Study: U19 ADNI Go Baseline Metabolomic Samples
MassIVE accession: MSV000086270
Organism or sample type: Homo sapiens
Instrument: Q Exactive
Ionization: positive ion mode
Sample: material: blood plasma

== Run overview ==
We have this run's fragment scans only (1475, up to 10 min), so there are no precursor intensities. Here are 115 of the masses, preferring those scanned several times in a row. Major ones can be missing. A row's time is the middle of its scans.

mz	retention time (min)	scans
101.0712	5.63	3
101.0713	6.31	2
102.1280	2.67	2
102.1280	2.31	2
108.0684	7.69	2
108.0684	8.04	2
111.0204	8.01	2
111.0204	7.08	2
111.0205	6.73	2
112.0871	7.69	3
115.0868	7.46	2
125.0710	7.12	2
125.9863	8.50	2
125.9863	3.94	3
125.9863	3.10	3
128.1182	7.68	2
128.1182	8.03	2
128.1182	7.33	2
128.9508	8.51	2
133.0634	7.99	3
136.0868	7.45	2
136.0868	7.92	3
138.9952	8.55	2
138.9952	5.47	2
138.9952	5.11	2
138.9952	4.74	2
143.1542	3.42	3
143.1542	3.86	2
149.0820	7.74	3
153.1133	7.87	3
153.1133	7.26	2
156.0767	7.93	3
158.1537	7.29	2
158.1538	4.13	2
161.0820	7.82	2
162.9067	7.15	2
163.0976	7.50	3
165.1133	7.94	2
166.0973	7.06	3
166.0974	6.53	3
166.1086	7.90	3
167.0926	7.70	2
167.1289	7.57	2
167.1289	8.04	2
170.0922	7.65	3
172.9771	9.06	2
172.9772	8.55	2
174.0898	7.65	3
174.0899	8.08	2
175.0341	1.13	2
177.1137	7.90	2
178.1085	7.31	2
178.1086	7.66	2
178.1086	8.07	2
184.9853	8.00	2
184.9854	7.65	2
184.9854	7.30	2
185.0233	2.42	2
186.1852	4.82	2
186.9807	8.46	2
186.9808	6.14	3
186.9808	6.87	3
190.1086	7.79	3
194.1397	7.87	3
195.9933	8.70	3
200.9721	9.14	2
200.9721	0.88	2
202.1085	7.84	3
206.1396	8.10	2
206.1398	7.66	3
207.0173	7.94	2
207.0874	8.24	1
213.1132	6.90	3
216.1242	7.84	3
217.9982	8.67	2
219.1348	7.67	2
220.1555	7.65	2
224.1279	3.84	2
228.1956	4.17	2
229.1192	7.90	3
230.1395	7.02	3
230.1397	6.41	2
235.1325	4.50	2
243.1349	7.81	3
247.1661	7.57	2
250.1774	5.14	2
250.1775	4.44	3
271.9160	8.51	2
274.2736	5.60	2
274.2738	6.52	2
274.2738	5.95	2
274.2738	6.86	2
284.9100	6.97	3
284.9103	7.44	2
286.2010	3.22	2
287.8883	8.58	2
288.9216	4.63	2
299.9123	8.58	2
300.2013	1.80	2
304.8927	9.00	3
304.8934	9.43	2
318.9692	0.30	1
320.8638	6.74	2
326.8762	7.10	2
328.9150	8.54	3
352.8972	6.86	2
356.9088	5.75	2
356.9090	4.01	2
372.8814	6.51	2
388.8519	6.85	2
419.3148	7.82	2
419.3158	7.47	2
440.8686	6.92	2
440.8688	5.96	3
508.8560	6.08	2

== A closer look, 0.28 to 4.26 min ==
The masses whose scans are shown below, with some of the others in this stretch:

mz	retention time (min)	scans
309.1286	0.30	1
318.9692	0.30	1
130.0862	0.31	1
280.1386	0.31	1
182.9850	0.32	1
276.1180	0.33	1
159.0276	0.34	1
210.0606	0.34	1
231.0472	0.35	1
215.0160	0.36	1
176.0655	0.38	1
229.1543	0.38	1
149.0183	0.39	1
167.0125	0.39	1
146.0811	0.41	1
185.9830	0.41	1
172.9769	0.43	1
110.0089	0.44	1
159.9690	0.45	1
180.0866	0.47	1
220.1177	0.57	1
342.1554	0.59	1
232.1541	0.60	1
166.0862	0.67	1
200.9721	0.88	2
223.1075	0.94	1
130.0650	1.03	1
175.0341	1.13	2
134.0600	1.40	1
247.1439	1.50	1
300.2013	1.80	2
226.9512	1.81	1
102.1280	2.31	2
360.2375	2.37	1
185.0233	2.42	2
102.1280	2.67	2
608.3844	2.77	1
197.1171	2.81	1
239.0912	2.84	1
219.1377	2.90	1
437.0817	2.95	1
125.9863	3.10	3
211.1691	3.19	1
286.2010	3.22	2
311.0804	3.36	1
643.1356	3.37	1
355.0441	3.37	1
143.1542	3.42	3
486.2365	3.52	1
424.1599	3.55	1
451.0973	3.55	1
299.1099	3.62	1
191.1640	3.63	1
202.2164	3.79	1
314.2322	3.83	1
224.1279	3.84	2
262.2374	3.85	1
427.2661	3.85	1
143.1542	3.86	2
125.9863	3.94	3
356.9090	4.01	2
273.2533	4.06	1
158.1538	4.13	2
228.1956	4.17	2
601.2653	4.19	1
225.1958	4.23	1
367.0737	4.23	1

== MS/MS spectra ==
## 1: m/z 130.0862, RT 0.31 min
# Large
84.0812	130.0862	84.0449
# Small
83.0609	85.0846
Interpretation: Tentatively Pipecolic acid, O=C(O)C1CCCCN1 (C6H11NO2, [M+H]+). Confidence 0.69.
Annotated peaks:
84.0449: C4H6NO+
84.0812: C5H10N+
130.0862: C6H12NO2+ precursor
Ranked candidates for C6H11NO2 [M+H]+:
Pipecolic acid, O=C(O)C1CCCCN1 0.69
not listed 0.31

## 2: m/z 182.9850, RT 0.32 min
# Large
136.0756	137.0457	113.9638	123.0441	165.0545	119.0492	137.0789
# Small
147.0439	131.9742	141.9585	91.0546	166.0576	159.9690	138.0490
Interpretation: Reads as iron adduct ion (FeC5H7N2O2+). This scan alone may not settle the call. Confidence 0.76.

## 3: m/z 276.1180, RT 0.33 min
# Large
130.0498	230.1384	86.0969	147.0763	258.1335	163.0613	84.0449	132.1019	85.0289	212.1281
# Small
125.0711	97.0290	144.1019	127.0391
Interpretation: The ion is C10H18N3O6+. This scan alone may not settle the call. Confidence 0.90.
Annotated peaks:
84.0449: C4H6NO+
85.0289: C4H5O2+
86.0969: C5H12N+
97.0290: C5H5O2+
125.0711: C6H9N2O+
127.0391: C6H7O3+
130.0498: C5H8NO3+
132.1019: C6H14NO2+
144.1019: C7H14NO2+
147.0763: C5H11N2O3+

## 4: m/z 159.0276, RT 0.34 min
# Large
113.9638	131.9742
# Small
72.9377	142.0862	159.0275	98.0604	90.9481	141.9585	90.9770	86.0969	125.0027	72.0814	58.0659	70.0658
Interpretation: Reads as inorganic or metal-containing ion. This scan alone may not settle the call. Confidence 0.78.

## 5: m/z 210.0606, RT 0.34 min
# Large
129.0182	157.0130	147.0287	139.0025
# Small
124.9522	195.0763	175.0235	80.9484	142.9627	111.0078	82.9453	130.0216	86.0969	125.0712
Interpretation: [M+NH4]+ of C6H8O7, probably Citric acid, O=C(O)CC(O)(CC(=O)O)C(=O)O. Confidence 0.90.
Annotated peaks:
111.0078: C5H3O3+
129.0182: C5H5O4+
147.0287: C5H7O5+
157.0130: C6H5O5+
175.0235: C6H7O6+
Ranked candidates for C6H8O7 [M+NH4]+:
Citric acid, O=C(O)CC(O)(CC(=O)O)C(=O)O 0.90
not listed 0.10

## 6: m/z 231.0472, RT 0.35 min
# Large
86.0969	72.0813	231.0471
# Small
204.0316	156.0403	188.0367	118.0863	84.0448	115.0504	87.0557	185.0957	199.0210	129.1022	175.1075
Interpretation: By mass alone: 115.0504 C4H7N2O2+.

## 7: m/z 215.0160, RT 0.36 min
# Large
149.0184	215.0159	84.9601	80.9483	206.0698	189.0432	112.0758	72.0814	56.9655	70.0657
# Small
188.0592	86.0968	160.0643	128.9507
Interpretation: Appears at about the same time as scan 5, and the two masses fit one molecule, C6H8O7, as [M+NH4]+ there and [M+Na]+ here. Going by this scan only: Unknown.

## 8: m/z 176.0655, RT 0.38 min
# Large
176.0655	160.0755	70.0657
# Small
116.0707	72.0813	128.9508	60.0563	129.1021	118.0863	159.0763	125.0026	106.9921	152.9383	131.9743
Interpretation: Not annotated.

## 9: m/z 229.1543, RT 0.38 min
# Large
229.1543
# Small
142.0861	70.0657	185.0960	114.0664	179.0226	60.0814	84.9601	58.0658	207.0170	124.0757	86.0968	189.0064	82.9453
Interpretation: Ion formula probably C11H21N2O3+. Confidence 0.55.
Annotated peaks:
58.0658: C3H8N+
60.0814: C3H10N+
70.0657: C4H8N+
86.0968: C5H12N+
124.0757: C7H10NO+
142.0861: C7H12NO2+
229.1543: C11H21N2O3+ precursor

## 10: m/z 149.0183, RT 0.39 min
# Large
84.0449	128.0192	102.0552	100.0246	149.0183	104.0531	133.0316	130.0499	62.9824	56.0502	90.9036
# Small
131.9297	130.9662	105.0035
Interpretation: Unassigned.

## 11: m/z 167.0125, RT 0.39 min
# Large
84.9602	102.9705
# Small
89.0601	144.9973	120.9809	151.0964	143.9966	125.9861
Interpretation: Reads as inorganic or metal-containing ion. Confidence 0.80.

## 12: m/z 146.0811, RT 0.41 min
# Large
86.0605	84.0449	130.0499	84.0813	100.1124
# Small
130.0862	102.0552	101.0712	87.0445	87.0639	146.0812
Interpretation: [M+H]+ of C6H11NO3, probably 4-acetamidobutanoate, CC(=O)NCCCC(=O)O. Confidence 0.83.
Annotated peaks:
84.0449: C4H6NO+
84.0813: C5H10N+
86.0605: C4H8NO+ (*CCNC(C)=O)
87.0445: C4H7O2+ (*CCCC(=O)O)
102.0552: C4H8NO2+
130.0499: C5H8NO3+
146.0812: C6H12NO3+ precursor
Ranked candidates for C6H11NO3 [M+H]+:
4-acetamidobutanoate, CC(=O)NCCCC(=O)O 0.83
not listed 0.17

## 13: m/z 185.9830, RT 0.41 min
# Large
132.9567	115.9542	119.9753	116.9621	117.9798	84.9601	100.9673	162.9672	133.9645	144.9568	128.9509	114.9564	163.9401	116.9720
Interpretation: Reads as inorganic or metal-containing ion. Confidence 0.80.

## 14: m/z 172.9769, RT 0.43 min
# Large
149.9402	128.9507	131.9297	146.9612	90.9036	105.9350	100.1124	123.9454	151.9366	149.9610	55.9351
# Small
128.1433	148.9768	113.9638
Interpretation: Reads as inorganic or metal-containing ion. Confidence 0.80.

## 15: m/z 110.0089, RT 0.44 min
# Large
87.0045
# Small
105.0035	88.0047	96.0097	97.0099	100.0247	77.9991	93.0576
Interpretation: Reads as magnesium adduct ion (MgC3H4NO2+). Confidence 0.94.

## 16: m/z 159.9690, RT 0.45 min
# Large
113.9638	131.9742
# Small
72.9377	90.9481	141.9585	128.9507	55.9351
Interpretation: Reads as inorganic or metal-containing ion. Confidence 0.80.

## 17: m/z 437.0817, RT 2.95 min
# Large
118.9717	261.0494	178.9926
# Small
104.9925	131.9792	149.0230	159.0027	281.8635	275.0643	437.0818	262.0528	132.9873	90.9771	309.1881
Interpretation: Losses from the precursor: C6H8O6 to 261.0494. By mass alone: 149.0230 C8H5O3+.

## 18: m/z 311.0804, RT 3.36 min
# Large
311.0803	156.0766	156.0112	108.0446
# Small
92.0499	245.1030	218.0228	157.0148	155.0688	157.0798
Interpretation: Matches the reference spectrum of Sulfadimethoxine. Formula C12H14N4O4S, ion [M+H]+, structure COc1cc(NS(=O)(=O)c2ccc(N)cc2)nc(OC)n1. Could also be Sulfadoxine (COc1ncnc(NS(=O)(=O)c2ccc(N)cc2)c1OC).
Annotated peaks:
92.0499: C6H6N+
108.0446: C6H6NO+
156.0112: C6H6NO2S+
156.0766: C6H10N3O2+
218.0228: C6H8N3O4S+
245.1030: C12H13N4O2+
311.0803: C12H15N4O4S+ precursor

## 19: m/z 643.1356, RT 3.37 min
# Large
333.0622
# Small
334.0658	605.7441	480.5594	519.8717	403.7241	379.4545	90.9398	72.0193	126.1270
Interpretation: Elutes with scan 18, and together they fit one molecule, C12H14N4O4S, as [M+H]+ there and [2M+Na]+ here. [2M+Na]+ of C12H14N4O4S, probably Sulfadimethoxine, COc1cc(NS(=O)(=O)c2ccc(N)cc2)nc(OC)n1. This ion alone may not settle the call. Confidence 0.74.
Annotated peaks:
126.1270: C8H16N+

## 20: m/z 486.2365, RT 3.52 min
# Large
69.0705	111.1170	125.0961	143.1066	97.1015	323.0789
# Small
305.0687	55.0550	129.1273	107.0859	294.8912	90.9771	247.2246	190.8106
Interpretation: By mass alone: 143.1066 C8H15O2+, 129.1273 C8H17O+, 125.0961 C8H13O+, 111.1170 C8H15+, 107.0859 C8H11+, 97.1015 C7H13+.

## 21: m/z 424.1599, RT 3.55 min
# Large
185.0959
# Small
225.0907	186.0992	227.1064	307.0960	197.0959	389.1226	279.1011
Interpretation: [M+NH4]+ of C20H22O9; a weak lead is Naproxen Glucuronide, COc1ccc2cc(C(C)C(=O)OC3OC(C(=O)O)C(O)C(O)C3O)ccc2c1 or something close to it. Confidence 0.56.
Annotated peaks:
185.0959: C13H13O+
197.0959: C14H13O+
225.0907: C15H13O2+
227.1064: C15H15O2+
279.1011: C18H15O3+
307.0960: C19H15O4+
389.1226: C20H21O8+

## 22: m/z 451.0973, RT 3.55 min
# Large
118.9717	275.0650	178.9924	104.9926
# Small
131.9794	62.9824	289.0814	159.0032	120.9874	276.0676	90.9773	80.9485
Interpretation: Comes out with scan 21, and the two masses fit one molecule, C20H22O9, as [M+NH4]+ there and [M+2Na-H]+ here. Going by this scan only: Losses from the precursor: C6H8O6 to 275.0650. Tentative formulas, best first: C21H24O7PS+, score 0.11.

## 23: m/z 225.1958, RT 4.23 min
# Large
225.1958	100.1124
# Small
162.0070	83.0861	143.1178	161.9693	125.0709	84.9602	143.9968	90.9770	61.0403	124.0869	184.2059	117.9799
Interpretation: Tentatively Dicyclohexylurea, O=C(NC1CCCCC1)NC1CCCCC1 (C13H24N2O, [M+H]+). Confidence 0.56.
Annotated peaks:
83.0861: C6H11+
100.1124: C6H14N+
125.0709: C6H9N2O+
143.1178: C7H15N2O+
225.1958: C13H25N2O+ precursor
Ranked candidates for C13H24N2O [M+H]+:
Dicyclohexylurea, O=C(NC1CCCCC1)NC1CCCCC1 0.56
not listed 0.44

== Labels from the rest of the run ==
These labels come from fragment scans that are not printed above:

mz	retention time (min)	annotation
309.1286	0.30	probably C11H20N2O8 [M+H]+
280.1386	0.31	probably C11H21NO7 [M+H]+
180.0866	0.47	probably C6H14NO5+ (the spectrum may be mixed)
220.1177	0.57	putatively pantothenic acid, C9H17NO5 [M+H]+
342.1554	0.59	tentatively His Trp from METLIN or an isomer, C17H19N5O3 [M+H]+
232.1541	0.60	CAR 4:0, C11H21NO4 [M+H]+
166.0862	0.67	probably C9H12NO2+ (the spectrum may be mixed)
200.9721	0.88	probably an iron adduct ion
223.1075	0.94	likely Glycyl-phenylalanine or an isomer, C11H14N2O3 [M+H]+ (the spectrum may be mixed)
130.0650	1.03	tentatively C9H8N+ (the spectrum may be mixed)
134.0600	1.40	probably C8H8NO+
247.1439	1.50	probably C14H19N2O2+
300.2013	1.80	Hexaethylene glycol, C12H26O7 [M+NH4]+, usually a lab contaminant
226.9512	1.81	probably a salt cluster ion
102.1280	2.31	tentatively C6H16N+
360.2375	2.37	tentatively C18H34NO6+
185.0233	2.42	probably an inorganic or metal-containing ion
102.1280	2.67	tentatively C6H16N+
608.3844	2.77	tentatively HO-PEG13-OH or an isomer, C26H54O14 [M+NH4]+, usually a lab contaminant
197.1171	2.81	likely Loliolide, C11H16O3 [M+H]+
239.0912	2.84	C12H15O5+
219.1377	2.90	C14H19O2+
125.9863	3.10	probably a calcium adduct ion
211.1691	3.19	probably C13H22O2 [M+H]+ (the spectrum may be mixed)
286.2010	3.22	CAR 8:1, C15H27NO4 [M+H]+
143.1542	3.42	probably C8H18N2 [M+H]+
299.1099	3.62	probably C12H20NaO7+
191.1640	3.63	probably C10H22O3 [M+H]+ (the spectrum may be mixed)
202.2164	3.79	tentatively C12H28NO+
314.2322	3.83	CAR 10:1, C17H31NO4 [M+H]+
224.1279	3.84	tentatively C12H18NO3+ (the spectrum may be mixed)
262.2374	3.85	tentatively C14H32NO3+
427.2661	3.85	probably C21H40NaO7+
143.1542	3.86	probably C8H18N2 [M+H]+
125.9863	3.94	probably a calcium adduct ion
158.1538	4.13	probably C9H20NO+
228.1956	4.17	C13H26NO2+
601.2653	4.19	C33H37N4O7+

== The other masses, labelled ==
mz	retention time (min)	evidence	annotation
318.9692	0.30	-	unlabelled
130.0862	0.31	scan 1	tentatively Pipecolic acid, C6H11NO2 [M+H]+
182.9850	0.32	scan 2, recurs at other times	probably an iron adduct ion (perhaps background, or a peak's tail)
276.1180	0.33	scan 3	probably C10H18N3O6+
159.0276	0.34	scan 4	probably an inorganic or metal-containing ion
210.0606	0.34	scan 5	likely Citric acid, C6H8O7 [M+NH4]+
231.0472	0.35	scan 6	unlabelled
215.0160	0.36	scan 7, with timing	probably [M+Na]+ of the molecule that gives 210.0606 (likely Citric acid)
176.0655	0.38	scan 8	unlabelled
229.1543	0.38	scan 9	tentatively C11H21N2O3+
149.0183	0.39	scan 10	unlabelled
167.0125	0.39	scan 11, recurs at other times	probably an inorganic or metal-containing ion (perhaps background, or a peak's tail)
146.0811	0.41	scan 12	likely 4-acetamidobutanoate, C6H11NO3 [M+H]+
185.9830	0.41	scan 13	probably an inorganic or metal-containing ion
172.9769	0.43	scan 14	probably an inorganic or metal-containing ion
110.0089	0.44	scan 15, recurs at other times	probably a magnesium adduct ion (perhaps background, or a peak's tail)
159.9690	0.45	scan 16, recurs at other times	probably an inorganic or metal-containing ion (perhaps background, or a peak's tail)
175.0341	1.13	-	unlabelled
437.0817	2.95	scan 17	unlabelled
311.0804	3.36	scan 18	putatively Sulfadimethoxine or an isomer, C12H14N4O4S [M+H]+, often an added standard
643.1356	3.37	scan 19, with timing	probably [2M+Na]+ of the molecule that gives 311.0804 (putatively Sulfadimethoxine or an isomer), often an added standard
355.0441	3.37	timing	probably [M+2Na-H]+ of the molecule that gives 311.0804 (putatively Sulfadimethoxine or an isomer), often an added standard
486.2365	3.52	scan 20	unlabelled
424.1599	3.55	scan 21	tentatively Naproxen Glucuronide or an isomer, C20H22O9 [M+NH4]+
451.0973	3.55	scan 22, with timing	probably [M+2Na-H]+ of the molecule that gives 424.1599 (tentatively Naproxen Glucuronide or an isomer)
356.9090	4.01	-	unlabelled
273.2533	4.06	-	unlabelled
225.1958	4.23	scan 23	tentatively Dicyclohexylurea, C13H24N2O [M+H]+, usually a lab contaminant
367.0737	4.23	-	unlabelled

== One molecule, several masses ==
- At 0.34 min, 2 masses probably come from one molecule, likely Citric acid (C6H8O7): 210.0606 [M+NH4]+ and 215.0160 [M+Na]+.
- At 3.36 min, 3 masses probably come from one molecule, putatively Sulfadimethoxine or an isomer (C12H14N4O4S), often an added standard: 311.0804 [M+H]+, 355.0441 [M+2Na-H]+ and 643.1356 [2M+Na]+.
- At 3.55 min, 2 masses probably come from one molecule, tentatively Naproxen Glucuronide or an isomer (C20H22O9): 424.1599 [M+NH4]+ and 451.0973 [M+2Na-H]+.